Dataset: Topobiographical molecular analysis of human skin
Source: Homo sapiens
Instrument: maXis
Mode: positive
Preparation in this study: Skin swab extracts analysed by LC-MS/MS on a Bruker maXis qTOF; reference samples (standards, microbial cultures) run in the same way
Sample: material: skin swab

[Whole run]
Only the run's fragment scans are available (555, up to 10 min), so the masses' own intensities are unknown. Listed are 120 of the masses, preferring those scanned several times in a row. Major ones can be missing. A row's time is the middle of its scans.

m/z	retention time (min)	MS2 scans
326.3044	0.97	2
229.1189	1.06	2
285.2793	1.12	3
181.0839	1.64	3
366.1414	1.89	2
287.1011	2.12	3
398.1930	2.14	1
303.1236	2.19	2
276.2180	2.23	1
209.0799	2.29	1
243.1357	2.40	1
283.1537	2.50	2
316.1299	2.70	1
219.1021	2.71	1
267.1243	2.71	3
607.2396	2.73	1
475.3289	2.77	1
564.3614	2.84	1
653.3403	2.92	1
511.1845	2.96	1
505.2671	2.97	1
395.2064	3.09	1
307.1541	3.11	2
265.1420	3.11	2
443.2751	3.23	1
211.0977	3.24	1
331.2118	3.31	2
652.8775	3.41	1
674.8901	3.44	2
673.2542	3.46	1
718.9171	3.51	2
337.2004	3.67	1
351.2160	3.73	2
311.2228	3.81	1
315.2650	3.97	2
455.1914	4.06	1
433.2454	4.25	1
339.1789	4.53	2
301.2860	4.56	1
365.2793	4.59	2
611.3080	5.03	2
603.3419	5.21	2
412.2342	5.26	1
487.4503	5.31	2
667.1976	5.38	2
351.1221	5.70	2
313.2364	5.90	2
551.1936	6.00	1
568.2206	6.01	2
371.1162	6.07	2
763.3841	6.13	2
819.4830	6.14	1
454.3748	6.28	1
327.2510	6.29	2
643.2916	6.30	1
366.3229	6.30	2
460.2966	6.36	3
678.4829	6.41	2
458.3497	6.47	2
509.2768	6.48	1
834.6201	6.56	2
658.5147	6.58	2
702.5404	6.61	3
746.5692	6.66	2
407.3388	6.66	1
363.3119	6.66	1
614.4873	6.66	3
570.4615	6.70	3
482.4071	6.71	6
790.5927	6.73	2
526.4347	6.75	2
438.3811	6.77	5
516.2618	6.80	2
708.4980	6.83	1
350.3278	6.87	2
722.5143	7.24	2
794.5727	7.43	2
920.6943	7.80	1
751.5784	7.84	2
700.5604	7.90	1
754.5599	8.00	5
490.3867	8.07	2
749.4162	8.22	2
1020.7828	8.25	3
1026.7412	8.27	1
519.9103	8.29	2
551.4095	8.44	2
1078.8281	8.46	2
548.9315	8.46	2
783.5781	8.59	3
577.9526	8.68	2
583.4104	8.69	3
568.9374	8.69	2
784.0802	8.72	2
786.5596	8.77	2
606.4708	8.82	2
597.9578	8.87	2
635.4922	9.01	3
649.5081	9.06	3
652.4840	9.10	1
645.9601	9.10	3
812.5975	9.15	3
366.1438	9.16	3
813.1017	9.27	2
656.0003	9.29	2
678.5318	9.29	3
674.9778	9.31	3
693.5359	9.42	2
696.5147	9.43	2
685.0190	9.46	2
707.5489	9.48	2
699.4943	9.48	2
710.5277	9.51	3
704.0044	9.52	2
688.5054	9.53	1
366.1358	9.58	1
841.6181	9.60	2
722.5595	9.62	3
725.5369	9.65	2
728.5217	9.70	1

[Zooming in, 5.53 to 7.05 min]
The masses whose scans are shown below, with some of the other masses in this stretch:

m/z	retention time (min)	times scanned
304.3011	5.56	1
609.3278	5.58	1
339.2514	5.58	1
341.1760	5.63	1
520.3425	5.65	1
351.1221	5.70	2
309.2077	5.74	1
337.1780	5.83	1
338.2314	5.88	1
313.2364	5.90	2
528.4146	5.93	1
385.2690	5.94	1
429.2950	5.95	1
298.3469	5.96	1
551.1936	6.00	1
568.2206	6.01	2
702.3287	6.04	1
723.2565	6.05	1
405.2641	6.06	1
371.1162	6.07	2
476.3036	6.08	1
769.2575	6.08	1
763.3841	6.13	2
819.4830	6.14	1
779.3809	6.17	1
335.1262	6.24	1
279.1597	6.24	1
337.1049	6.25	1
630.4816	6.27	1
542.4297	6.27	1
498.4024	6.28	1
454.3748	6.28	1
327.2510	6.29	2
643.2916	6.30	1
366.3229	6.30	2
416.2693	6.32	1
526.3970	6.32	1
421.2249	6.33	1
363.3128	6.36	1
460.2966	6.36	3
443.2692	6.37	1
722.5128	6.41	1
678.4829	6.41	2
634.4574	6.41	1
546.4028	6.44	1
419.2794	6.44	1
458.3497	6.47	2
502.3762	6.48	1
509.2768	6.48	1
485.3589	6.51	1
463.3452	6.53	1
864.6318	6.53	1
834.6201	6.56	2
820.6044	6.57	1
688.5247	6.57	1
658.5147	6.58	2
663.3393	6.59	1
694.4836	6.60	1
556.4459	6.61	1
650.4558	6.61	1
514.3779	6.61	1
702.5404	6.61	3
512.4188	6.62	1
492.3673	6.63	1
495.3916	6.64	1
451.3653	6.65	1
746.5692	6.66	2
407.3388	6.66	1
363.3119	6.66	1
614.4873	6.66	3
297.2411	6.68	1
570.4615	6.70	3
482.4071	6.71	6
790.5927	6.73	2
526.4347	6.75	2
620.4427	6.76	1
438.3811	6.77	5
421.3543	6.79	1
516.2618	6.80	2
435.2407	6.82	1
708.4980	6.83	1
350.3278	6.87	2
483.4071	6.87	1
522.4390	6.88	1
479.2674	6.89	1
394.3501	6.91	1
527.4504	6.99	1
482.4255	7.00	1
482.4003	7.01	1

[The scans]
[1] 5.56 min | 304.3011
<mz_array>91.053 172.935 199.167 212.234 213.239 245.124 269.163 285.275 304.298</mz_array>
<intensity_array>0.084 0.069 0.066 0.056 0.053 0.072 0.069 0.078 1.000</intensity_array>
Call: Peaks explained: 212.234 C14H30N+, 91.053 C7H7+. Tentative composition C21H38N+.

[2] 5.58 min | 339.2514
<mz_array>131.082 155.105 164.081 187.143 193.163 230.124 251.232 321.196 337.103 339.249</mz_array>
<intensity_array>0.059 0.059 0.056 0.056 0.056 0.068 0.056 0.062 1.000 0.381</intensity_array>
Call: Tentative composition C18H36NaO4+. A better scan would help confirm this. Some main peaks are unassigned, so the spectrum may be mixed.

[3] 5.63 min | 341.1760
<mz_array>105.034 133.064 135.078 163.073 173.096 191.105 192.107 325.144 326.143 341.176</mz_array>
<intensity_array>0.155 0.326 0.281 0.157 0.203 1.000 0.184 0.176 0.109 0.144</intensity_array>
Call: Tentatively Bisphenol A diglycidyl ether, CC(C)(c1ccc(OCC2CO2)cc1)c1ccc(OCC2CO2)cc1 or a related isomer (C21H24O4, [M+H]+). A better scan would help confirm this. Estimated probability 0.69.
Chance of each structure for C21H24O4 [M+H]+: 29% Bisphenol A diglycidyl ether, CC(C)(c1ccc(OCC2CO2)cc1)c1ccc(OCC2CO2)cc1; 3% CC(C)(c1ccc(OCC2CO2)cc1)c1ccc(OC2CCO2)cc1; 68% other

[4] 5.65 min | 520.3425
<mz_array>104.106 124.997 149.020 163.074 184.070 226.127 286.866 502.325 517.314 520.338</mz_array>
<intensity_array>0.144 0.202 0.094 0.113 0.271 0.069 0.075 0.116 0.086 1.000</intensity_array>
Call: Assigned product ions: 502.325 C26H49NO6P+, 163.074 C10H11O2+, 104.106 C5H14NO+. Tentatively the lipid LPC 18:2 (C26H50NO7P, [M+H]+).

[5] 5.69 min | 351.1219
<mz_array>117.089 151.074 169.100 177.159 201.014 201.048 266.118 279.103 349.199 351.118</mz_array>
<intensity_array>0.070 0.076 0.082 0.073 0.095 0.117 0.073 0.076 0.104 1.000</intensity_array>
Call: Tentative composition C19H20NaO5+. This ion alone may not settle the call.

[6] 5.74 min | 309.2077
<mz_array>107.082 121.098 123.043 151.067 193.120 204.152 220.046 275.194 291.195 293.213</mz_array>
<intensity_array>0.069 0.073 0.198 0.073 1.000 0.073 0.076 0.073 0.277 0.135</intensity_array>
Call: Precursor loses H2O to 291.195. Peaks explained: 291.195 C18H27O3+, 193.120 C12H17O2+, 123.043 C7H7O2+. Tentatively the lipid FA 18:4;O2 (C18H28O4, [M+H]+). Estimated probability 0.53.

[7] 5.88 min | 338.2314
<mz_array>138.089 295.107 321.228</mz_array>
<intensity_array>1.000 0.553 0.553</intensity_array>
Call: Tentatively 3-hydroxy-2-(tetradecanoylamino)propanoic acid, CCCCCCCCCCCCCC(=O)NC(CO)C(=O)O or a related isomer (C17H33NO4, [M+Na]+). This ion alone may not settle the call. Estimated probability 0.57.

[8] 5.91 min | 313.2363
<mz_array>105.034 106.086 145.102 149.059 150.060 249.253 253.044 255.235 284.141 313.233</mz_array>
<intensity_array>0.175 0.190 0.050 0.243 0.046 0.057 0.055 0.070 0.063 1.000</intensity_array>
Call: Tentative composition C18H33O4+. A better scan would help confirm this.

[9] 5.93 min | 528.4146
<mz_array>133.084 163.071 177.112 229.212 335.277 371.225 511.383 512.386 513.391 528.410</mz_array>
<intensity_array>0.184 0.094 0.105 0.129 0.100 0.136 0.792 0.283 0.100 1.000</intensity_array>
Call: Precursor loses NH3 to 511.383. Likely formula C26H54O9 ([M+NH4]+, ion C26H58NO9+). A better scan would help confirm this. Estimated probability 0.72.
Chance of each structure for C26H54O9 [M+NH4]+: 35% CCCCCCCCCCOCCOCCOCCOCCOCCOCCOCCOCCO; 3% CC(C)CCCCCCCOCCOCCOCCOCCOCCOCCOCCOCCO; 3% CCCCCC(CCC)COCCOCCOCCOCCOCCOCCOCCOCCO; 59% other

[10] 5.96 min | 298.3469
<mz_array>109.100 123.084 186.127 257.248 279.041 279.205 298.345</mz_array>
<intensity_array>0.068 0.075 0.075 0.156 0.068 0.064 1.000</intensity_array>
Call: Tentative composition C20H44N+.

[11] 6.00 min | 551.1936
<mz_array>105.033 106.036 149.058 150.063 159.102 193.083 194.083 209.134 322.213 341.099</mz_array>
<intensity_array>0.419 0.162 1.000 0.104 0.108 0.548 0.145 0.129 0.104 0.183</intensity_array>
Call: Likely formula C30H30O10 ([M+H]+, ion C30H31O10+). A better scan would help confirm this. Estimated probability 0.90.
Chance of each structure for C30H30O10 [M+H]+: 19% O=C(OCCOCCOC(=O)c1ccccc1C(=O)OCCOCCOC(=O)c1ccccc1)c1ccccc1 (in silico); 81% other

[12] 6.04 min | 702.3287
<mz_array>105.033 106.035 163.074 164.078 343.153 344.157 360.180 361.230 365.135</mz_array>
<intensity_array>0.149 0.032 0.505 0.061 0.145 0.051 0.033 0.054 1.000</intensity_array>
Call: Tentatively Di(propylene glycol) dibenzoate, CC(COCC(C)OC(=O)c1ccccc1)OC(=O)c1ccccc1 or a related isomer (C20H22O5, [2M+NH4]+). This ion alone may not settle the call. Estimated probability 0.67.

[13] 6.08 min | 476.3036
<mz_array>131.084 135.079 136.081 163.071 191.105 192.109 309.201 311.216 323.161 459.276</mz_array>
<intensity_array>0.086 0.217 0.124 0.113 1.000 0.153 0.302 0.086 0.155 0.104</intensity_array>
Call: Precursor loses NH3 to 459.276. Tentative composition C27H42NO6+. A better scan would help confirm this. Estimated probability 0.77.
Chance of each structure: 31% CCCCOCCOCC(O)COc1ccc(C(C)(C)c2ccc(OCC3CO3)cc2)cc1 as [M+NH4]+; 3% COCCc1ccc(OCC(O)CN(CC(O)COc2ccc(CCOC)cc2)C(C)C)cc1 as [M+H]+; 66% other

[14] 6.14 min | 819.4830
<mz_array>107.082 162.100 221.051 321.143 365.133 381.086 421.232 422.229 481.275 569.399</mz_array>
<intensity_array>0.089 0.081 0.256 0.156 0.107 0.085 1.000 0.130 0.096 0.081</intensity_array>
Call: Tentatively Tri(butoxyethyl)phosphate, CCCCOCCOP(=O)(OCCOCCCC)OCCOCCCC or a related isomer (C18H39O7P, [2M+Na]+). This ion alone may not settle the call. Estimated probability 0.57.

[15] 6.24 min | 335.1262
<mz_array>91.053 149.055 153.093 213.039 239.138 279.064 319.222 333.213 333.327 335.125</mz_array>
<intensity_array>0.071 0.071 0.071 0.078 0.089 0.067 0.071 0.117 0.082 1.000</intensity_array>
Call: Precursor loses C4H8 to 279.064. Tentative composition C19H20NaO4+. This ion alone may not settle the call.

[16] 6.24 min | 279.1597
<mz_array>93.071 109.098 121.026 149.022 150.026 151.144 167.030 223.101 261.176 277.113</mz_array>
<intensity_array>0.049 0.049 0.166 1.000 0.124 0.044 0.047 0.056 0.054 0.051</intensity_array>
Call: Likely formula C16H22O4 ([M+H]+, ion C16H23O4+). Estimated probability 0.87. Class: Benzene and substituted derivatives.
Chance of each structure for C16H22O4 [M+H]+: 13% Diisobutyl phthalate, CC(C)COC(=O)c1ccccc1C(=O)OCC(C)C; 5% Dibutyl phthalate, CCCCOC(=O)c1ccccc1C(=O)OCCCC; 4% Octyl hydrogen phthalate, CCCCCCCCOC(=O)c1ccccc1C(=O)O; 4% Butyl isobutyl phthalate, CCCCOC(=O)c1ccccc1C(=O)OCC(C)C; 74% other

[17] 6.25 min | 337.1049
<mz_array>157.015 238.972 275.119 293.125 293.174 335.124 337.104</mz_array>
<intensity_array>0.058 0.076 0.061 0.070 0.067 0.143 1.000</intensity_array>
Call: Tentative composition C18H18NaO5+. This ion alone may not settle the call.

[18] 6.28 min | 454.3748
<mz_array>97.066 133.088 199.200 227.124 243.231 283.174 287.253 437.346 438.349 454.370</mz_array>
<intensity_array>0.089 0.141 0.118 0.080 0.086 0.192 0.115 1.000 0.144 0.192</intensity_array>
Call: Assigned product ions: 437.346 C23H49O7+, 283.174 C12H27O7+, 243.231 C15H31O2+, 227.124 C12H19O4+. Likely formula C23H48O7 ([M+NH4]+, ion C23H52NO7+). Estimated probability 0.94.
Chance of each structure for C23H48O7 [M+NH4]+: 50% CCCCCCCCCCCOCCOCCOCCOCCOCCOCCO; 50% other

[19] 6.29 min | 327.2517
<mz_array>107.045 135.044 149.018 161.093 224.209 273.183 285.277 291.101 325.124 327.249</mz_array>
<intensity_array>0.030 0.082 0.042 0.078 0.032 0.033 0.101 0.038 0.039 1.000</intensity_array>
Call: Tentative composition C19H35O4+. This ion alone may not settle the call.

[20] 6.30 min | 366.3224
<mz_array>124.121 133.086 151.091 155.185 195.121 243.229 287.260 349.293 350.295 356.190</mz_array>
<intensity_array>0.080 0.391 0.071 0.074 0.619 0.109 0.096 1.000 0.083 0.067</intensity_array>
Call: Assigned ions: 349.293 C19H41O5+, 195.121 C8H19O5+. Likely formula C19H40O5 ([M+NH4]+, ion C19H44NO5+). Estimated probability 0.95. Class: Organooxygen compounds.
Chance of each structure for C19H40O5 [M+NH4]+: 16% 2-[2-[2-(2-undecoxyethoxy)ethoxy]ethoxy]ethanol, CCCCCCCCCCCOCCOCCOCCOCCO; 6% 2-[2-[2-[2-(9-methyldecoxy)ethoxy]ethoxy]ethoxy]ethanol, CC(C)CCCCCCCCOCCOCCOCCOCCO; 4% 2-[2-[2-[2-(8-methyldecoxy)ethoxy]ethoxy]ethoxy]ethanol, CCC(C)CCCCCCCOCCOCCOCCOCCO; 74% other

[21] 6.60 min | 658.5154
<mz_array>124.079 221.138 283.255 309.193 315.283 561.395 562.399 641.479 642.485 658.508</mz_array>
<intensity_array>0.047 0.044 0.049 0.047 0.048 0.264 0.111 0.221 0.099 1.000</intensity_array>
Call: Tentative composition C33H72NO11+. A better scan would help confirm this.

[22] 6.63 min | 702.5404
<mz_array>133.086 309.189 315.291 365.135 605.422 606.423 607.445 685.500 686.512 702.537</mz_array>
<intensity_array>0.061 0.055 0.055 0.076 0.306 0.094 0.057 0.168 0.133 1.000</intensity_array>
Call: Tentative composition C35H76NO12+. A better scan would help confirm this.

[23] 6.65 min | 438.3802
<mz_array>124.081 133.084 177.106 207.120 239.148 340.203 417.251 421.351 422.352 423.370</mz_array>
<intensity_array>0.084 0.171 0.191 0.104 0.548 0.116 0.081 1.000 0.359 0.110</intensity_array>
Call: Precursor loses NH3 to 421.351. Tentative composition C23H52NO6+. A better scan would help confirm this. Estimated probability 0.73.
Chance of each structure for C23H48O6 [M+NH4]+: 9% 2-[2-[2-[2-(2-tridecoxyethoxy)ethoxy]ethoxy]ethoxy]ethanol, CCCCCCCCCCCCCOCCOCCOCCOCCOCCO; 3% CC(C)CCCCCCCCCCOCCOCCOCCOCCOCCO; 88% other

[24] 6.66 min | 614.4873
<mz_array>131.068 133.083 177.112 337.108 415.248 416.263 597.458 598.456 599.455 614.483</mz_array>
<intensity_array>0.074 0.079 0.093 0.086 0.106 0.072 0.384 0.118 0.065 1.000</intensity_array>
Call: Precursor loses NH3 to 597.458. Tentative composition C31H68NO10+. A better scan would help confirm this. Estimated probability 0.74.

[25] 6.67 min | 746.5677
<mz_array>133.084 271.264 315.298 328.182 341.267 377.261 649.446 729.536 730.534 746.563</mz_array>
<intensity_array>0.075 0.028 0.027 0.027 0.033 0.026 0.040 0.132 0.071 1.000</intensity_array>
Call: Precursor loses NH3 to 729.536. Tentative composition C37H80NO13+. A better scan would help confirm this. Estimated probability 0.76.

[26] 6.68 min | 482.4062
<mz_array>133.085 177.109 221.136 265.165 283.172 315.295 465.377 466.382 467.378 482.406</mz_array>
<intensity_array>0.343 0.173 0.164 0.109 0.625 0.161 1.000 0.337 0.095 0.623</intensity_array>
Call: Precursor loses NH3 to 465.377. Likely formula C25H52O7 ([M+NH4]+, ion C25H56NO7+). A better scan would help confirm this. Estimated probability 0.84.
Chance of each structure for C25H52O7 [M+NH4]+: 27% CCCCCCCCCCCCCOCCOCCOCCOCCOCCOCCO; 12% CC(C)CCCCCCCCCCOCCOCCOCCOCCOCCOCCO; 61% other

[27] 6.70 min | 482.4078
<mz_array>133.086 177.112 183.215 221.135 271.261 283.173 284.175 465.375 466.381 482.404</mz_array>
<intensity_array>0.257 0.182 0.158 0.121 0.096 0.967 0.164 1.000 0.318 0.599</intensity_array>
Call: Assigned ions: 465.375 C25H53O7+, 283.173 C12H27O7+, 221.135 C10H21O5+. Likely formula C25H52O7 ([M+NH4]+, ion C25H56NO7+). Estimated probability 0.85.
Chance of each structure for C25H52O7 [M+NH4]+: 33% CCCCCCCCCCCCCOCCOCCOCCOCCOCCOCCO; 15% CC(C)CCCCCCCCCCOCCOCCOCCOCCOCCOCCO; 52% other

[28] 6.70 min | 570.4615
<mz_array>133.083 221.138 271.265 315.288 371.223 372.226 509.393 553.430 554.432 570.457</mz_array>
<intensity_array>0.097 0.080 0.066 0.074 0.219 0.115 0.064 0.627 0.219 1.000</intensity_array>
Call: Precursor loses NH3 to 553.430. Assigned ions: 553.430 C29H61O9+, 371.223 C16H35O9+, 221.138 C10H21O5+, 133.083 C6H13O3+. Tentative composition C29H64NO9+. Estimated probability 0.62.
Chance of each structure for C29H60O9 [M+NH4]+: 28% CCCCCCCCCCCCCOCCOCCOCCOCCOCCOCCOCCOCCO; 4% CC(C)CCCCCCCCCCOCCOCCOCCOCCOCCOCCOCCOCCO; 68% other

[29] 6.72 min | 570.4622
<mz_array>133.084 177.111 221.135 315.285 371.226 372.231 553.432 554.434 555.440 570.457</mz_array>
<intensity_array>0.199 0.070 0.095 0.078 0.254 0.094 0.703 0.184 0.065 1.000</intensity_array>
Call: Precursor loses NH3 to 553.432. Fragments: 553.432 C29H61O9+, 371.226 C16H35O9+. Tentative composition C29H64NO9+. Estimated probability 0.62.
Chance of each structure for C29H60O9 [M+NH4]+: 28% CCCCCCCCCCCCCOCCOCCOCCOCCOCCOCCOCCOCCO; 4% CC(C)CCCCCCCCCCOCCOCCOCCOCCOCCOCCOCCOCCO; 68% other

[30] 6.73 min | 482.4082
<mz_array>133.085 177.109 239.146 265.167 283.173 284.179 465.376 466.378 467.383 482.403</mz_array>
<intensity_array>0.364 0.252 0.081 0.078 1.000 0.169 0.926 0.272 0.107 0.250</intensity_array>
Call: Precursor loses NH3 to 465.376. Fragment formulas: 465.376 C25H53O7+, 283.173 C12H27O7+. Likely formula C25H52O7 ([M+NH4]+, ion C25H56NO7+). Estimated probability 0.85.
Chance of each structure for C25H52O7 [M+NH4]+: 33% CCCCCCCCCCCCCOCCOCCOCCOCCOCCOCCO; 15% CC(C)CCCCCCCCCCOCCOCCOCCOCCOCCOCCO; 52% other

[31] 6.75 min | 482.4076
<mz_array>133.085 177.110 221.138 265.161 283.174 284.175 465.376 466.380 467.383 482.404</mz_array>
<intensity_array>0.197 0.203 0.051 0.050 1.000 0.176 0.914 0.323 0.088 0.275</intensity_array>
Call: Precursor loses NH3 to 465.376. Fragment formulas: 465.376 C25H53O7+, 283.174 C12H27O7+. Likely formula C25H52O7 ([M+NH4]+, ion C25H56NO7+). Estimated probability 0.86. Class: Organooxygen compounds.
Chance of each structure for C25H52O7 [M+NH4]+: 33% CCCCCCCCCCCCCOCCOCCOCCOCCOCCOCCO; 15% CC(C)CCCCCCCCCCOCCOCCOCCOCCOCCOCCO; 52% other

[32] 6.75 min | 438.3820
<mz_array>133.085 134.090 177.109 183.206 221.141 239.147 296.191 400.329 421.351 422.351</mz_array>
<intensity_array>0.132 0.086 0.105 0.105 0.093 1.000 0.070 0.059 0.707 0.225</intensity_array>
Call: Precursor loses NH3 to 421.351. Tentative composition C23H52NO6+. A better scan would help confirm this. Estimated probability 0.65.

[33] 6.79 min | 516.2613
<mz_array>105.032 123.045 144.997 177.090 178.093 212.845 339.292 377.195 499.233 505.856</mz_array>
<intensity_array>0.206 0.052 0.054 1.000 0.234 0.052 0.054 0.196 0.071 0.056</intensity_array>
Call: Assigned ions: 499.233 C28H35O8+, 377.195 C21H29O6+, 177.090 C11H13O2+, 105.032 C7H5O+. Likely formula C28H34O8 ([M+NH4]+, ion C28H38NO8+). Estimated probability 0.87.

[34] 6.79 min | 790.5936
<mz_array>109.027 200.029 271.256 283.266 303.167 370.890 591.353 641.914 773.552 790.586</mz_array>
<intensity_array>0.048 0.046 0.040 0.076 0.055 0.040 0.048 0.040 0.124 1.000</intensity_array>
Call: Tentative composition C39H84NO14+. A better scan would help confirm this.

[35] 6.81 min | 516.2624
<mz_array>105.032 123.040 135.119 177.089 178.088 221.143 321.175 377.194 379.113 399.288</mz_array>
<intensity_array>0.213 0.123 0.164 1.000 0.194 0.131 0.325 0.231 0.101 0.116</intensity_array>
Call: Ion formula C28H38NO8+; adduct and structure open. A better scan would help confirm this. Estimated probability 0.92.

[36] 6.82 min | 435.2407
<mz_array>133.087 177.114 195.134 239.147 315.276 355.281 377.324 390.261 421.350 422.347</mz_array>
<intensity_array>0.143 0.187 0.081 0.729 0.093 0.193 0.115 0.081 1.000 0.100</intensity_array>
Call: Precursor loses SO3 to 355.281. Tentative composition C19H40NaO7S+. A better scan would help confirm this. Some main peaks are unassigned, so the spectrum may be mixed.

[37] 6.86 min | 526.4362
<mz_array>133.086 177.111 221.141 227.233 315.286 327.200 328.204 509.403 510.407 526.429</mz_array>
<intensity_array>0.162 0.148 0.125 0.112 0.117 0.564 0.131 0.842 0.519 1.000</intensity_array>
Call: Precursor loses NH3 to 509.403. Likely formula C27H56O8 ([M+NH4]+, ion C27H60NO8+). A better scan would help confirm this. Estimated probability 0.72.
Chance of each structure for C27H56O8 [M+NH4]+: 16% CCCCCCCCCCCCCOCCOCCOCCOCCOCCOCCOCCO; 12% CC(C)CCCCCCCCCCOCCOCCOCCOCCOCCOCCOCCO; 72% other

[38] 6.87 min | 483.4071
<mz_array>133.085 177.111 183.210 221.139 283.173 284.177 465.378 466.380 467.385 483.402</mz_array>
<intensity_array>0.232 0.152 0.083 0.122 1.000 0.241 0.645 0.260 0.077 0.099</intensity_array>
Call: Likely formula C25H52O7 ([M+NH4]+, ion C25H56NO7+). What was isolated is the M+1 isotope of that ion. Estimated probability 0.83.

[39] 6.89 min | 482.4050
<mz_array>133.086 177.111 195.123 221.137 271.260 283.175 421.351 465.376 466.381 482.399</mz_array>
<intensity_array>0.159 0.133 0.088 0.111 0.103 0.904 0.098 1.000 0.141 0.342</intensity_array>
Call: Precursor loses NH3 to 465.376. Assigned ions: 465.376 C25H53O7+, 421.351 C23H49O6+, 283.175 C12H27O7+, 195.123 C8H19O5+. Likely formula C25H52O7 ([M+NH4]+, ion C25H56NO7+). Estimated probability 0.86.
Chance of each structure for C25H52O7 [M+NH4]+: 33% CCCCCCCCCCCCCOCCOCCOCCOCCOCCOCCO; 15% CC(C)CCCCCCCCCCOCCOCCOCCOCCOCCOCCO; 52% other

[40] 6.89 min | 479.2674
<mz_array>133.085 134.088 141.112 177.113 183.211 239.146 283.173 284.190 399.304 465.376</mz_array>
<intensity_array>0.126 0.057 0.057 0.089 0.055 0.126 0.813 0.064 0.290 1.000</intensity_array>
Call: Fragment formulas: 399.304 C21H44NaO5+, 283.173 C12H27O7+, 133.085 C6H13O3+. Likely formula C21H44O8S ([M+Na]+, ion C21H44NaO8S+). Estimated probability 0.71.
Chance of each structure for C21H44O8S [M+Na]+: 53% CCCCCCCCCCCCCOCCOCCOCCOCCOS(=O)(=O)O; 47% other

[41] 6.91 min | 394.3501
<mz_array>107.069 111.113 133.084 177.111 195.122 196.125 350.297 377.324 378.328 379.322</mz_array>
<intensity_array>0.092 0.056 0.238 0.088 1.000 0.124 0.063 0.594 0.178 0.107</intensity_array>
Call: Precursor loses NH3 to 377.324. Fragments: 377.324 C21H45O5+, 195.122 C8H19O5+, 107.069 C4H11O3+. Tentative composition C21H48NO5+. Estimated probability 0.85. Class: Organooxygen compounds.
Chance of each structure for C21H44O5 [M+NH4]+: 11% 2-[2-[2-(2-tridecoxyethoxy)ethoxy]ethoxy]ethanol, CCCCCCCCCCCCCOCCOCCOCCOCCO; 89% other

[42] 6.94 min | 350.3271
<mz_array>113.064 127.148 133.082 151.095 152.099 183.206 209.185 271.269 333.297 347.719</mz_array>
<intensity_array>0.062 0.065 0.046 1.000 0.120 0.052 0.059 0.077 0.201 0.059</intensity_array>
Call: Precursor loses NH3 to 333.297. Likely formula C19H40O4 ([M+NH4]+, ion C19H44NO4+). A better scan would help confirm this. Estimated probability 0.73.

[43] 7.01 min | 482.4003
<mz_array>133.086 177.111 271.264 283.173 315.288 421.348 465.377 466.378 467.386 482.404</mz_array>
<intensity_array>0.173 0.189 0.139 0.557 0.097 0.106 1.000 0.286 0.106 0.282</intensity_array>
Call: Assigned product ions: 465.377 C25H53O7+, 283.173 C12H27O7+. Likely formula C25H52O7 ([M+NH4]+, ion C25H56NO7+). Estimated probability 0.86.
Chance of each structure for C25H52O7 [M+NH4]+: 33% CCCCCCCCCCCCCOCCOCCOCCOCCOCCOCCO; 15% CC(C)CCCCCCCCCCOCCOCCOCCOCCOCCOCCO; 52% other

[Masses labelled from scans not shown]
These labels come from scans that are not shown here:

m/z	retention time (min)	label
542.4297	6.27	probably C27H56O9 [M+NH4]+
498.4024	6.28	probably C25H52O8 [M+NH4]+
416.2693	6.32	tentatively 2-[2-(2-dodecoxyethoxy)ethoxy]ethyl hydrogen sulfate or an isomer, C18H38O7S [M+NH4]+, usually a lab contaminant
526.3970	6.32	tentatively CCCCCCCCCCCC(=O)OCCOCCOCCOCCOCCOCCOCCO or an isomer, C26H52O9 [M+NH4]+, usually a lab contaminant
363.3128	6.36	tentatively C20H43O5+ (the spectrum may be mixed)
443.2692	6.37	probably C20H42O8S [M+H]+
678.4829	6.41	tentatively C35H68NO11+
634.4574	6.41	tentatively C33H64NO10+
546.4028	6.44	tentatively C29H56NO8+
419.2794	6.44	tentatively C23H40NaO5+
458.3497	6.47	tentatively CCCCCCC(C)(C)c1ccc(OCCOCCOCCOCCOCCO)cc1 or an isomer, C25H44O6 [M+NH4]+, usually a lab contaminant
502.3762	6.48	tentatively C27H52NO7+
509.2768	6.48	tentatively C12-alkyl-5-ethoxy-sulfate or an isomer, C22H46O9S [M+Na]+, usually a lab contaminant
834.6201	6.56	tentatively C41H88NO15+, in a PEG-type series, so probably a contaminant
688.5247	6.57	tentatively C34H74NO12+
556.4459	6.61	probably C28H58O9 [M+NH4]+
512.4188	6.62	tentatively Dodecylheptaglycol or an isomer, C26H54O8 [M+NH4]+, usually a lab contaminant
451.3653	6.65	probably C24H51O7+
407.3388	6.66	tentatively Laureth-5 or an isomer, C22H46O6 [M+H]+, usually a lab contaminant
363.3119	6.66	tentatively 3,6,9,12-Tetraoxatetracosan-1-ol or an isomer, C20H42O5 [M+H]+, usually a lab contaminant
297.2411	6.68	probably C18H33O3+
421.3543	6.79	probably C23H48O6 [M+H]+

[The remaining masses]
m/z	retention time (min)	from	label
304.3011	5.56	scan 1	tentatively C21H38N+
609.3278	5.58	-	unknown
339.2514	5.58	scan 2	tentatively C18H36NaO4+ (the spectrum may be mixed)
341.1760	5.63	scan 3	tentatively Bisphenol A diglycidyl ether or an isomer, C21H24O4 [M+H]+, usually a lab contaminant
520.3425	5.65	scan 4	tentatively LPC 18:2, C26H50NO7P [M+H]+
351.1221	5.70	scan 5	tentatively C19H20NaO5+
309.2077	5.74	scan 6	tentatively FA 18:4;O2, C18H28O4 [M+H]+
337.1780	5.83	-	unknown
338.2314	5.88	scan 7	tentatively 3-hydroxy-2-(tetradecanoylamino)propanoic acid or an isomer, C17H33NO4 [M+Na]+
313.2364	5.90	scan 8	tentatively C18H33O4+
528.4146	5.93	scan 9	probably C26H54O9 [M+NH4]+
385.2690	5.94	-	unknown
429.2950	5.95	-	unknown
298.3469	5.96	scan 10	tentatively C20H44N+
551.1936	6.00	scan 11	probably C30H30O10 [M+H]+
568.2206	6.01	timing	probably [M+NH4]+ of the molecule that gives 551.1936 (C30H30O10)
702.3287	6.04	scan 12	tentatively Di(propylene glycol) dibenzoate or an isomer, C20H22O5 [2M+NH4]+, usually a lab contaminant
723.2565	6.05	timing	probably [2M+K]+ of the molecule that gives 702.3287 (tentatively Di(propylene glycol) dibenzoate or an isomer), usually a lab contaminant
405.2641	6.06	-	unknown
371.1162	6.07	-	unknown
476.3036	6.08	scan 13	tentatively C27H42NO6+
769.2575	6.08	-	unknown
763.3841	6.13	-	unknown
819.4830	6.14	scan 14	tentatively Tri(butoxyethyl)phosphate or an isomer, C18H39O7P [2M+Na]+, usually a lab contaminant
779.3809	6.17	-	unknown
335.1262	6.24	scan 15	tentatively C19H20NaO4+
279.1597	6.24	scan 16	probably C16H22O4 [M+H]+
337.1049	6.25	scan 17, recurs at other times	tentatively C18H18NaO5+ (perhaps background, or a peak's tail)
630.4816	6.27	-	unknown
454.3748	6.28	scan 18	probably C23H48O7 [M+NH4]+
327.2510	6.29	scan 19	tentatively C19H35O4+
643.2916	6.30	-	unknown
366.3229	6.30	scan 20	probably C19H40O5 [M+NH4]+
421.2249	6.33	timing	probably [M+Na]+ of the molecule that gives 416.2693 (C18H38O7S), usually a lab contaminant
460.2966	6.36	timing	probably [M+NH4]+ of the molecule that gives 443.2692 (C20H42O8S)
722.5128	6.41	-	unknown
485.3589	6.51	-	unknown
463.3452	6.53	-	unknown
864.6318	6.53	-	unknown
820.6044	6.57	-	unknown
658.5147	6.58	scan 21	tentatively C33H72NO11+, in a PEG-type series, so probably a contaminant
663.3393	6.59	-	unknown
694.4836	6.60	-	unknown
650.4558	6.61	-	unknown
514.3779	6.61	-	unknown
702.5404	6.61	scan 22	tentatively C35H76NO12+, in a PEG-type series, so probably a contaminant
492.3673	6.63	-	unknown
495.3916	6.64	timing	probably [M+H]+ of the molecule that gives 512.4188 (tentatively Dodecylheptaglycol or an isomer), usually a lab contaminant
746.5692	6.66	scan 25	tentatively C37H80NO13+, in a PEG-type series, so probably a contaminant
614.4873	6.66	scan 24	tentatively C31H68NO10+, in a PEG-type series, so probably a contaminant
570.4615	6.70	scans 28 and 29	tentatively C29H64NO9+, in a PEG-type series, so probably a contaminant
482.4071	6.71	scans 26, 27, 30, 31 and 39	probably C25H52O7 [M+NH4]+, in a PEG-type series, so probably a contaminant
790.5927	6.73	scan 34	tentatively C39H84NO14+, in a PEG-type series, so probably a contaminant
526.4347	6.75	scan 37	probably C27H56O8 [M+NH4]+, in a PEG-type series, so probably a contaminant
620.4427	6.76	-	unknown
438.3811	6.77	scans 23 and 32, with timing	probably [M+NH4]+ of the molecule that gives 421.3543 (C23H48O6)
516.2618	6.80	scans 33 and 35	probably C28H34O8 [M+NH4]+
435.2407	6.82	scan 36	tentatively C19H40NaO7S+ (the spectrum may be mixed)
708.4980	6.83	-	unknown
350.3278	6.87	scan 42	probably C19H40O4 [M+NH4]+
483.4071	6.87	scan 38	perhaps an isotope peak of C25H56NO7+
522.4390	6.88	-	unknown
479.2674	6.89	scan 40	probably C21H44O8S [M+Na]+
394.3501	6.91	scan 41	tentatively C21H48NO5+
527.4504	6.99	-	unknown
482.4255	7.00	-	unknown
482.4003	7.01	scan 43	probably C25H52O7 [M+NH4]+

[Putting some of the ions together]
- At 6.00 min, 2 masses probably come from one molecule, C30H30O10: 551.1936 [M+H]+ and 568.2206 [M+NH4]+.
- At 6.04 min, 2 masses probably come from one molecule, tentatively Di(propylene glycol) dibenzoate or an isomer (C20H22O5), usually a lab contaminant: 702.3287 [2M+NH4]+ and 723.2565 [2M+K]+.
- At 6.32 min, 2 masses probably come from one molecule, tentatively 2-[2-(2-dodecoxyethoxy)ethoxy]ethyl hydrogen sulfate or an isomer (C18H38O7S), usually a lab contaminant: 416.2693 [M+NH4]+ and 421.2249 [M+Na]+.
- At 6.37 min, 2 masses probably come from one molecule, C20H42O8S: 443.2692 [M+H]+ and 460.2966 [M+NH4]+.
- At 6.62 min, 2 masses probably come from one molecule, tentatively Dodecylheptaglycol or an isomer (C26H54O8), usually a lab contaminant: 512.4188 [M+NH4]+ and 495.3916 [M+H]+.
- At 6.79 min, 2 masses probably come from one molecule, C23H48O6: 421.3543 [M+H]+ and 438.3811 [M+NH4]+.